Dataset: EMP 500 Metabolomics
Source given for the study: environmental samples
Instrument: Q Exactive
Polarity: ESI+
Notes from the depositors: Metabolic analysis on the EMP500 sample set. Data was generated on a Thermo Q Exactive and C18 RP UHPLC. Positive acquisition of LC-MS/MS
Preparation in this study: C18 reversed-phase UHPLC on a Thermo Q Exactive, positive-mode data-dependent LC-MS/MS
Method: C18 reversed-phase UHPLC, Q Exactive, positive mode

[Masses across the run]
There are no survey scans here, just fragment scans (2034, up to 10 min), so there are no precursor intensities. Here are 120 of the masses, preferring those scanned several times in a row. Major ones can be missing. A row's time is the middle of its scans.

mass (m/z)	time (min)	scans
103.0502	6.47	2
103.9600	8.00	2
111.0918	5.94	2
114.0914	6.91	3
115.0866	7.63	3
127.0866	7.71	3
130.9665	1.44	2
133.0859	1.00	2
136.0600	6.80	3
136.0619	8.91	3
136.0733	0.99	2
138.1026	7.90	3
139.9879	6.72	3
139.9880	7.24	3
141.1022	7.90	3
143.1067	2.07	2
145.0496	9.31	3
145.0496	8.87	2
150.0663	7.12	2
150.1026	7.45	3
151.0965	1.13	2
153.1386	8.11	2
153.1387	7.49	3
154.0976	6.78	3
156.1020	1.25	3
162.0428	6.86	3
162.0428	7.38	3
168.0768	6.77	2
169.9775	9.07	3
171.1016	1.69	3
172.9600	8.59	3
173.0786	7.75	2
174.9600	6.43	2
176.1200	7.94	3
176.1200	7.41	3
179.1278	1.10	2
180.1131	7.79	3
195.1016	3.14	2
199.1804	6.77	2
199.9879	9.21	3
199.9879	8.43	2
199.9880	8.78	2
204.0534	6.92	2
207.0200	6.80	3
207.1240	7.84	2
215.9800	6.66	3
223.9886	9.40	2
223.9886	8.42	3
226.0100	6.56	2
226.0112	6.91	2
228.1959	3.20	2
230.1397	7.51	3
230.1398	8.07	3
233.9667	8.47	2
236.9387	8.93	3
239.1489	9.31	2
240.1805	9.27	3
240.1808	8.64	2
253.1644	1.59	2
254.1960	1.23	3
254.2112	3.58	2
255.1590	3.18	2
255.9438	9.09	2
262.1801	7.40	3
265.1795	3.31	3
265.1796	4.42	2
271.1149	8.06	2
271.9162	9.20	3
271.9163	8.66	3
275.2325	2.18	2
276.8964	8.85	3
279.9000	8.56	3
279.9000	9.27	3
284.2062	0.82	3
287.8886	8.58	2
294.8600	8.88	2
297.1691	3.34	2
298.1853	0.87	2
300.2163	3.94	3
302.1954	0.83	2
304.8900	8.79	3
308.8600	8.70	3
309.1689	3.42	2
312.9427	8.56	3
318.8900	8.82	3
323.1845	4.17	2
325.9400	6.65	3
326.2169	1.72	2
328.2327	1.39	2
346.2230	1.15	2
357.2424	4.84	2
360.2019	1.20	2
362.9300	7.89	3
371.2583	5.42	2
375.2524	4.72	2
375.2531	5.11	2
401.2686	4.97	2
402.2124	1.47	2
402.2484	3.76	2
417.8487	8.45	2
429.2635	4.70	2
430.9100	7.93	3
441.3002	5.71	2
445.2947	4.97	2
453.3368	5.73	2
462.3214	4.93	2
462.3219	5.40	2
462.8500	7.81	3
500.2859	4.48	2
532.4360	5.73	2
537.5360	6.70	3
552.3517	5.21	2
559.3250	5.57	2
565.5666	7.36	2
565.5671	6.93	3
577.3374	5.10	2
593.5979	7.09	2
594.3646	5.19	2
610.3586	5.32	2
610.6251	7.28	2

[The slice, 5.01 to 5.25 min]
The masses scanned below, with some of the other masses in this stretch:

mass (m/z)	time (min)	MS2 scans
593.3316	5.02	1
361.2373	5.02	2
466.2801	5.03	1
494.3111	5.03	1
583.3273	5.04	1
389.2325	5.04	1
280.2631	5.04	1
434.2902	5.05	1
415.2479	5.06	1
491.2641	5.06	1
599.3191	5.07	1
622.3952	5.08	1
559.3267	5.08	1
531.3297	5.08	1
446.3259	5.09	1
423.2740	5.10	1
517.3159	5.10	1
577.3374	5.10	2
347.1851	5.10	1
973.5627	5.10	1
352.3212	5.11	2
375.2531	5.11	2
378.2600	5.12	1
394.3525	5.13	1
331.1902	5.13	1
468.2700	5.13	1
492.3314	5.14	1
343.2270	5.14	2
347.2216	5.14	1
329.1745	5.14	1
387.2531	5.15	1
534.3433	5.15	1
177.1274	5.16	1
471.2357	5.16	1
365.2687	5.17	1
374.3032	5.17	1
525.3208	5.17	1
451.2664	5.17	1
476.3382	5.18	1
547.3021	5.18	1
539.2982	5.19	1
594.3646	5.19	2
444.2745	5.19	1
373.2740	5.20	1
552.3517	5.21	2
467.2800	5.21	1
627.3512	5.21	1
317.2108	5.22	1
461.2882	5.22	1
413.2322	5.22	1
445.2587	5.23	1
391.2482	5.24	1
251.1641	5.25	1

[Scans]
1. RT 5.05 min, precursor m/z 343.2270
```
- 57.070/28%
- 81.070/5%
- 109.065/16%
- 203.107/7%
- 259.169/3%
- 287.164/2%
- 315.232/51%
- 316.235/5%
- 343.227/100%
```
Composition C22H31O3+; not identified further.
Peak formulas, by exact mass:
- 57.070: C4H9+
- 81.070: C6H9+
- 109.065: C7H9O+
- 203.107: C13H15O2+
- 259.169: C17H23O2+ loss of C5H8O
- 287.164: C18H23O3+ loss of C4H8
- 315.232: C21H31O2+ loss of CO
- 343.227: precursor

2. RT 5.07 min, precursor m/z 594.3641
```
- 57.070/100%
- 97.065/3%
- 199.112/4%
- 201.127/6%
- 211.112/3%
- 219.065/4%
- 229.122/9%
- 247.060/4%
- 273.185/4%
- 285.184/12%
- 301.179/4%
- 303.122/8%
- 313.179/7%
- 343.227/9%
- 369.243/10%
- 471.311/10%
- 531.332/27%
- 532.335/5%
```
Ion C32H52NO9+, likely [M+NH4]+ of C32H48O9; structure open.
Peak formulas, by exact mass:
- 57.070: C4H9+
- 201.127: C14H17O+
- 229.122: C15H17O2+
- 285.184: C19H25O2+
- 303.122: C17H19O5+
- 313.179: C20H25O3+
- 343.227: C22H31O3+
- 369.243: C24H33O3+
- 471.311: C29H43O5+
- 531.332: C31H47O7+ loss of CH5NO2

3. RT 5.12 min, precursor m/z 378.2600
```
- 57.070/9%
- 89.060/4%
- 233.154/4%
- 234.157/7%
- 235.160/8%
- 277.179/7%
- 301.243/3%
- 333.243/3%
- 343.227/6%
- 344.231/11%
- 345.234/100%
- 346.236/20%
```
Ion formula probably C20H37NNaO4+. This ion alone may not settle the call. Much of the strong signal is not assigned to this ion.

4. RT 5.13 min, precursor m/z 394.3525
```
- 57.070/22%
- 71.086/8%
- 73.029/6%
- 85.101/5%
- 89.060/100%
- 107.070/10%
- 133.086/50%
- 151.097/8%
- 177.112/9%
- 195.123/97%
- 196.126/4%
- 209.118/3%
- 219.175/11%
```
Ion C21H48NO5+, likely [M+NH4]+ of C21H44O5; structure open.
Peak formulas, by exact mass:
- 57.070: C4H9+
- 71.086: C5H11+
- 73.029: C3H5O2+
- 85.101: C6H13+
- 107.070: C4H11O3+
- 151.097: C6H15O4+
- 195.123: C8H19O5+

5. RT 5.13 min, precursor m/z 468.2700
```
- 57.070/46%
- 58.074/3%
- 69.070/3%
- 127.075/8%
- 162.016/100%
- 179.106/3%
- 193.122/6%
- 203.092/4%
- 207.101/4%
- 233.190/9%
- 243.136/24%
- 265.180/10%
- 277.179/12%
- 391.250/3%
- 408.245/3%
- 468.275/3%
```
By mass alone: 57.070 C4H9+. Formula candidates: C23H38N3O7+ 0.16.

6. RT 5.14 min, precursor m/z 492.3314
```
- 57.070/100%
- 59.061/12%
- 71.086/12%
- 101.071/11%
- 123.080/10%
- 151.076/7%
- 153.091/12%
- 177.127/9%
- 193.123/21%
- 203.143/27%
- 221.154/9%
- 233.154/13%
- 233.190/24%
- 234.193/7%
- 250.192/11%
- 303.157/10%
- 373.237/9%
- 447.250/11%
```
Ion formula probably C28H46NO6+.
Peak formulas, by exact mass:
- 57.070: C4H9+
- 71.086: C5H11+
- 123.080: C8H11O+
- 151.076: C9H11O2+
- 153.091: C9H13O2+
- 177.127: C12H17O+
- 193.123: C12H17O2+
- 203.143: C14H19O+
- 221.154: C14H21O2+
- 233.154: C15H21O2+
- 233.190: C16H25O+
- 250.192: C16H26O2+•
- 373.237: C23H33O4+

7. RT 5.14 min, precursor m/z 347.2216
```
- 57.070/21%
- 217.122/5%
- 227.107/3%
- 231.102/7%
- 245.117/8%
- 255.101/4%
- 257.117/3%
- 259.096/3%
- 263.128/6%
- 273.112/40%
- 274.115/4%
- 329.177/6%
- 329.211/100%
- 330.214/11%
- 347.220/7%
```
Ion C21H31O4+, likely [M+H]+ of C21H30O4; structure open.
Peak formulas, by exact mass:
- 57.070: C4H9+
- 217.122: C14H17O2+
- 231.102: C14H15O3+
- 245.117: C15H17O3+
- 263.128: C15H19O4+ loss of C6H12
- 329.211: C21H29O3+ loss of H2O
- 347.220: precursor

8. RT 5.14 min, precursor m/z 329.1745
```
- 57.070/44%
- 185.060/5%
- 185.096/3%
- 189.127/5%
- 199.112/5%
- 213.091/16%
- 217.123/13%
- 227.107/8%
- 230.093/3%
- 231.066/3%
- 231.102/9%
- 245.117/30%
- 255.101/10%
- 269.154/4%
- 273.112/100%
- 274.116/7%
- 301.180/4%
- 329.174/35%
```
Composition C20H25O4+; not identified further.
Peak formulas, by exact mass:
- 57.070: C4H9+
- 185.060: C12H9O2+
- 189.127: C13H17O+
- 199.112: C14H15O+
- 213.091: C14H13O2+
- 217.123: C14H17O2+
- 227.107: C15H15O2+
- 231.102: C14H15O3+ loss of C6H10O
- 245.117: C15H17O3+ loss of C5H8O
- 255.101: C16H15O3+ loss of C4H10O
- 269.154: C18H21O2+ loss of C2H4O2
- 273.112: C16H17O4+ loss of C4H8
- 301.180: C19H25O3+ loss of CO
- 329.174: precursor

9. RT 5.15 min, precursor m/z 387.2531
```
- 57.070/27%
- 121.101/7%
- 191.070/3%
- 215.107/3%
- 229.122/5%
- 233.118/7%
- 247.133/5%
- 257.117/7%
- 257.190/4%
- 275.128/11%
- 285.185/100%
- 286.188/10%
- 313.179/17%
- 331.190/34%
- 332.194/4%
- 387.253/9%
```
Composition C24H35O4+; not identified further.
Peak formulas, by exact mass:
- 57.070: C4H9+
- 121.101: C9H13+
- 229.122: C15H17O2+
- 233.118: C14H17O3+
- 247.133: C15H19O3+
- 257.117: C16H17O3+
- 257.190: C18H25O+
- 275.128: C16H19O4+
- 285.185: C19H25O2+
- 313.179: C20H25O3+ loss of C4H10O
- 331.190: C20H27O4+ loss of C4H8
- 387.253: precursor

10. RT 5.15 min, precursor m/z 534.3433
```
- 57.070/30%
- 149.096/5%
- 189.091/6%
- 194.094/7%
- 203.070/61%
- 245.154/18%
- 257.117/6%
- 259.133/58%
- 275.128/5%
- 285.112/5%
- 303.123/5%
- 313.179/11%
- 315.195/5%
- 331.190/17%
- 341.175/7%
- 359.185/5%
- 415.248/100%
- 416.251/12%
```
Ion C30H48NO7+, likely [M+NH4]+ of C30H44O7; structure open.
Peak formulas, by exact mass:
- 57.070: C4H9+
- 149.096: C10H13O+
- 189.091: C12H13O2+
- 203.070: C12H11O3+
- 245.154: C16H21O2+
- 257.117: C16H17O3+
- 259.133: C16H19O3+
- 275.128: C16H19O4+
- 285.112: C17H17O4+
- 303.123: C17H19O5+
- 313.179: C20H25O3+
- 315.195: C20H27O3+
- 331.190: C20H27O4+
- 359.185: C21H27O5+
- 415.248: C25H35O5+

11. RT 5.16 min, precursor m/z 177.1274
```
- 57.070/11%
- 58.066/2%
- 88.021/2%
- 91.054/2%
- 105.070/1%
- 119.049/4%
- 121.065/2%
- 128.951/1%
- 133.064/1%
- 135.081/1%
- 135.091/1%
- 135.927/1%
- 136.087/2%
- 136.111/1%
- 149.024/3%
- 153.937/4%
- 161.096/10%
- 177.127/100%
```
Ion C12H17O+, likely [M+H]+ of C12H16O; structure open.
Peak formulas, by exact mass:
- 57.070: C4H9+
- 91.054: C7H7+ loss of C5H10O
- 105.070: C8H9+ loss of C4H8O
- 119.049: C8H7O+ loss of C4H10
- 121.065: C8H9O+ loss of C4H8
- 133.064: C9H9O+ loss of C3H8
- 135.081: C9H11O+ loss of C3H6
- 161.096: C11H13O+ loss of CH4
- 177.127: precursor
Candidates for C12H16O [M+H]+, with the chance of each:
- 46% 1-(4-tert-butylphenyl)ethanone, CC(=O)c1ccc(C(C)(C)C)cc1
- 4% 1-(4-butylphenyl)ethanone, CCCCc1ccc(C(C)=O)cc1
- 50% something else

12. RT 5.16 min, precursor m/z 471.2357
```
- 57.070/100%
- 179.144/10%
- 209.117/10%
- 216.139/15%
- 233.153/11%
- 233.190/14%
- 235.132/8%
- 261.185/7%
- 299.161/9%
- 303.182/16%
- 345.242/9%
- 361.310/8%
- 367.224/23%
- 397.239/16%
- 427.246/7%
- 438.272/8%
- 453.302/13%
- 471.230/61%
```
By mass alone: 57.070 C4H9+. Formula candidates: C25H36NaO7+ 0.09.

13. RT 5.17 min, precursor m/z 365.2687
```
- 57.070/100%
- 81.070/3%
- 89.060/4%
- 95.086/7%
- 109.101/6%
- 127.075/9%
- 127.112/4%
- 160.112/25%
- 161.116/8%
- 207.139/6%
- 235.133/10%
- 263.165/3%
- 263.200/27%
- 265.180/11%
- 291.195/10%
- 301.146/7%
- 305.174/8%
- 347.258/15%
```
Composition C22H37O4+; not identified further.
Peak formulas, by exact mass:
- 57.070: C4H9+
- 95.086: C7H11+
- 109.101: C8H13+
- 127.075: C7H11O2+
- 207.139: C13H19O2+
- 235.133: C14H19O3+
- 263.200: C17H27O2+
- 265.180: C16H25O3+
- 291.195: C18H27O3+ loss of C4H10O
- 347.258: C22H35O3+ loss of H2O

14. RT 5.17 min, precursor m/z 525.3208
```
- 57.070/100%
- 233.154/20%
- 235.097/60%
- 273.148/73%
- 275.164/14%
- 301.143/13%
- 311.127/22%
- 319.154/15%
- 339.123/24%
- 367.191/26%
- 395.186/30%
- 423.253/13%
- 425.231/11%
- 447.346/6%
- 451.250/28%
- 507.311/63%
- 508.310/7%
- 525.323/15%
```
Ion formula probably C32H45O6+.
Peak formulas, by exact mass:
- 57.070: C4H9+
- 233.154: C15H21O2+
- 235.097: C13H15O4+
- 273.148: C17H21O3+
- 275.164: C17H23O3+
- 301.143: C18H21O4+
- 311.127: C19H19O4+
- 319.154: C18H23O5+
- 339.123: C20H19O5+
- 367.191: C23H27O4+
- 395.186: C24H27O5+
- 423.253: C27H35O4+
- 425.231: C26H33O5+
- 451.250: C28H35O5+ loss of C4H10O
- 507.311: C32H43O5+ loss of H2O
- 525.323: precursor

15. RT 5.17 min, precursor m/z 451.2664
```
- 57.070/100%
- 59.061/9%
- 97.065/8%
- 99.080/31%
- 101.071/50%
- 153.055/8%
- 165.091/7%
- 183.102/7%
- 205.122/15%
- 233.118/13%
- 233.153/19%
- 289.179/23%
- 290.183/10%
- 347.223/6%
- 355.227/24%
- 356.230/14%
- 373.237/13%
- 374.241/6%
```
Ion C23H40NaO7+, likely [M+Na]+ of C23H40O7; structure open. This ion alone may not settle the call.
Peak formulas, by exact mass:
- 57.070: C4H9+
- 97.065: C6H9O+
- 99.080: C6H11O+
- 153.055: C8H9O3+
- 165.091: C10H13O2+
- 183.102: C10H15O3+
- 205.122: C13H17O2+
- 233.118: C14H17O3+
- 233.153: C15H21O2+
- 289.179: C16H26NaO3+
- 347.223: C21H31O4+
- 355.227: C23H31O3+

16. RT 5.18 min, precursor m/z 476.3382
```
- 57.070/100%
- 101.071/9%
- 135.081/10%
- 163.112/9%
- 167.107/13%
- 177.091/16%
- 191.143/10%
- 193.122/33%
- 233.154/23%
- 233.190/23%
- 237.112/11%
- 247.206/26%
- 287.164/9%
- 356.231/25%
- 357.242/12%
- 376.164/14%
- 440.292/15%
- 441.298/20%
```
Ion formula probably C28H46NO5+. This scan alone may not settle the call.
Peak formulas, by exact mass:
- 57.070: C4H9+
- 135.081: C9H11O+
- 163.112: C11H15O+
- 167.107: C10H15O2+
- 177.091: C11H13O2+
- 191.143: C13H19O+
- 193.122: C12H17O2+
- 233.154: C15H21O2+
- 233.190: C16H25O+
- 237.112: C13H17O4+
- 247.206: C17H27O+
- 287.164: C18H23O3+
- 357.242: C23H33O3+
- 440.292: C28H40O4+•
- 441.298: C28H41O4+ loss of H2O + NH3

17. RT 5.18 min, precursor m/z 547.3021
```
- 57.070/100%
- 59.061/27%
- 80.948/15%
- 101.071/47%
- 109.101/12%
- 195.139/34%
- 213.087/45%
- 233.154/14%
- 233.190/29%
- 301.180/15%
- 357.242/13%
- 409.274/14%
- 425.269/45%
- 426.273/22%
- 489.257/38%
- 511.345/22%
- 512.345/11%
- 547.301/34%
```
Ion formula probably C32H44NaO6+. This ion alone may not settle the call.
Peak formulas, by exact mass:
- 57.070: C4H9+
- 109.101: C8H13+
- 195.139: C12H19O2+
- 233.154: C15H21O2+
- 233.190: C16H25O+
- 301.180: C19H25O3+
- 547.301: precursor

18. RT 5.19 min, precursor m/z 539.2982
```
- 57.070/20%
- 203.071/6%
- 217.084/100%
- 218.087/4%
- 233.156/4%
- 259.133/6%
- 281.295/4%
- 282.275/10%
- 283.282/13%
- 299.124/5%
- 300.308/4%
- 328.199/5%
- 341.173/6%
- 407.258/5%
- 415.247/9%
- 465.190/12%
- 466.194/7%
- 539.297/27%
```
Comes out with scan 10, and together they fit one molecule, C30H44O7, as [M+NH4]+ there and [M+Na]+ here. That would make the ion C30H44NaO7+.
Peak formulas, by exact mass:
- 57.070: C4H9+
- 203.071: C12H11O3+
- 217.084: C11H14NaO3+
- 259.133: C16H19O3+
- 299.124: C16H20NaO4+
- 539.297: precursor

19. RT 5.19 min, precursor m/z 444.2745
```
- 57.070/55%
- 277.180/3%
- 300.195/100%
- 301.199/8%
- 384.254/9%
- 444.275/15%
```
Ion formula probably C26H38NO5+.
Peak formulas, by exact mass:
- 57.070: C4H9+
- 300.195: C19H26NO2+
- 384.254: C24H34NO3+ loss of C2H4O2
- 444.275: precursor

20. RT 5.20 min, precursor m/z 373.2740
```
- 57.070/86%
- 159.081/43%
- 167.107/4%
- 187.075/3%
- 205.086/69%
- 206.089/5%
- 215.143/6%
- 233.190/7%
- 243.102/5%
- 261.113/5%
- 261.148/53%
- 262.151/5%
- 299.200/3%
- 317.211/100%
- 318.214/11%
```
Ion C24H37O3+, likely [M+H]+ of C24H36O3; structure open.
Peak formulas, by exact mass:
- 57.070: C4H9+
- 159.081: C11H11O+
- 167.107: C10H15O2+
- 205.086: C12H13O3+
- 215.143: C15H19O+
- 233.190: C16H25O+
- 261.148: C16H21O3+
- 317.211: C20H29O3+ loss of C4H8

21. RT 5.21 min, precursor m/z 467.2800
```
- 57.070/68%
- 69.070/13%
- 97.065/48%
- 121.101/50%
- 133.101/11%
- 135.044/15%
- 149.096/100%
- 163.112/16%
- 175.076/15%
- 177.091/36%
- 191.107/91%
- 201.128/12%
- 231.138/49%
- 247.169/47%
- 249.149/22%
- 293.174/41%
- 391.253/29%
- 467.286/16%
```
Formula candidates: C29H39O5+ 0.53. Under C29H39O5+: fragments: 293.174 C17H25O4+, 249.149 C15H21O3+, 247.169 C16H23O2+, 231.138 C15H19O2+, 201.128 C14H17O+, 191.107 C12H15O2+, 177.091 C11H13O2+, 175.076 C11H11O2+, 163.112 C11H15O+, 149.096 C10H13O+, 135.044 C8H7O2+, 133.101 C10H13+, 121.101 C9H13+, 97.065 C6H9O+, 69.070 C5H9+, 57.070 C4H9+.

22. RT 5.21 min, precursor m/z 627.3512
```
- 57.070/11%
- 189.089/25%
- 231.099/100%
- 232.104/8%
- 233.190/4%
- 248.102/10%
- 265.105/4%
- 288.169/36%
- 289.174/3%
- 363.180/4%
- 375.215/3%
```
Ion formula probably C34H52NaO9+. This ion alone may not settle the call.
Peak formulas, by exact mass:
- 57.070: C4H9+
- 189.089: C10H14NaO2+
- 231.099: C12H16NaO3+
- 265.105: C12H18NaO5+
- 288.169: C16H25NaO3+•

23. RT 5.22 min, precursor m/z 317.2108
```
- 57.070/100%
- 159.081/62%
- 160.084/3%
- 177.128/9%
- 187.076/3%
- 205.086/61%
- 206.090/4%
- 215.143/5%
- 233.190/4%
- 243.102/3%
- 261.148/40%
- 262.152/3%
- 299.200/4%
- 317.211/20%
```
Composition C20H29O3+; not identified further.
Peak formulas, by exact mass:
- 57.070: C4H9+
- 159.081: C11H11O+
- 177.128: C12H17O+
- 205.086: C12H13O3+
- 215.143: C15H19O+
- 261.148: C16H21O3+ loss of C4H8
- 317.211: precursor

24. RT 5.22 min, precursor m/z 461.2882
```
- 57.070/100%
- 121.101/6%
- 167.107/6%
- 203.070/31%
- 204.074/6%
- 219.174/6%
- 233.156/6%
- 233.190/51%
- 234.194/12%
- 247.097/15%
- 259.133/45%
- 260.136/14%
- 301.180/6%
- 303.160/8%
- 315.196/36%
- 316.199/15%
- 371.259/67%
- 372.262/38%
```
Ion formula probably C27H41O6+.
Peak formulas, by exact mass:
- 57.070: C4H9+
- 121.101: C9H13+
- 167.107: C10H15O2+
- 203.070: C12H11O3+
- 219.174: C15H23O+
- 233.190: C16H25O+
- 247.097: C14H15O4+
- 259.133: C16H19O3+
- 301.180: C19H25O3+
- 303.160: C18H23O4+
- 315.196: C20H27O3+
- 371.259: C24H35O3+ loss of C3H6O3

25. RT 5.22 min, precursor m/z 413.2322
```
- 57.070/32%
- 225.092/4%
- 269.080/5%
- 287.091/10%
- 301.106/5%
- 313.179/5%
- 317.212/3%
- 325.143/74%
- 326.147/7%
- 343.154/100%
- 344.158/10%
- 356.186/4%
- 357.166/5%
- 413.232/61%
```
Ion formula probably C23H34NaO5+. This ion alone may not settle the call.

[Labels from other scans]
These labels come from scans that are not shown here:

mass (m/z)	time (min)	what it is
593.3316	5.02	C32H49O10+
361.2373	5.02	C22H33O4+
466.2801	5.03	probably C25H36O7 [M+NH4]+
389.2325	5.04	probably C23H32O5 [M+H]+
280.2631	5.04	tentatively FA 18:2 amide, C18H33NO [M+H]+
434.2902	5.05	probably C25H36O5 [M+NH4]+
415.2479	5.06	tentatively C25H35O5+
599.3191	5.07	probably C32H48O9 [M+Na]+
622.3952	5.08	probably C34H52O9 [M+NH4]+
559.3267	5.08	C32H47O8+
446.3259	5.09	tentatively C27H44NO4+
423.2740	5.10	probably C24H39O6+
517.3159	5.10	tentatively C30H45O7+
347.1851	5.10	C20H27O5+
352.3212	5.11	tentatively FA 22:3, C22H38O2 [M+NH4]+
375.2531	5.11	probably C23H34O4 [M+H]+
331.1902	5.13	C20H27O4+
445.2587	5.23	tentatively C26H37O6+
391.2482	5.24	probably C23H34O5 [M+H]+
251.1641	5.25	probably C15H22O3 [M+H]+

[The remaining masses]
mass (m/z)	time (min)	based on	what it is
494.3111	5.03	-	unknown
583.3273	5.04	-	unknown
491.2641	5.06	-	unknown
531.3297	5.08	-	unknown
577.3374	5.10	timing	probably [M+H]+ of the molecule that gives 599.3191 (C32H48O9)
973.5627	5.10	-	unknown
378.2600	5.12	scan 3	tentatively C20H37NNaO4+ (the spectrum may be mixed)
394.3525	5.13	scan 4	probably C21H44O5 [M+NH4]+
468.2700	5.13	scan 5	unknown
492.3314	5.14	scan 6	tentatively C28H46NO6+
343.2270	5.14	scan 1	C22H31O3+
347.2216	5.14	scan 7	probably C21H30O4 [M+H]+
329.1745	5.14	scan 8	C20H25O4+
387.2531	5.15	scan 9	C24H35O4+
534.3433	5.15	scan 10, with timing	probably [M+NH4]+ of the molecule that gives 539.2982 (C30H44O7)
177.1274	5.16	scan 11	probably C12H16O [M+H]+
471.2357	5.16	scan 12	unknown
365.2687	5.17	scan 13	C22H37O4+
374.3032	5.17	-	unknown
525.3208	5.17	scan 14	tentatively C32H45O6+
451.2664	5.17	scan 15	probably C23H40O7 [M+Na]+
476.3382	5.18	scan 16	tentatively C28H46NO5+
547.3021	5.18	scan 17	tentatively C32H44NaO6+
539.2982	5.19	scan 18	probably C30H44O7 [M+Na]+
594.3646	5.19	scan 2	probably C32H48O9 [M+NH4]+
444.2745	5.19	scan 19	tentatively C26H38NO5+
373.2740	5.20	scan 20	probably C24H36O3 [M+H]+
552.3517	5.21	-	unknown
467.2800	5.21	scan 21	unknown
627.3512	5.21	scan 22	tentatively C34H52NaO9+
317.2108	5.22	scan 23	C20H29O3+
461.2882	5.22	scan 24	tentatively C27H41O6+, in a PEG-type series, so probably a contaminant
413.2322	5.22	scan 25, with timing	probably [M+Na]+ of the molecule that gives 391.2482 (C23H34O5)

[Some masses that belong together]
- At 5.07 min, 2 masses probably come from one molecule, C32H48O9: 599.3191 [M+Na]+ and 577.3374 [M+H]+.
- At 5.19 min, 2 masses probably come from one molecule, C30H44O7: 539.2982 [M+Na]+ and 534.3433 [M+NH4]+.
- At 5.24 min, 2 masses probably come from one molecule, C23H34O5: 391.2482 [M+H]+ and 413.2322 [M+Na]+.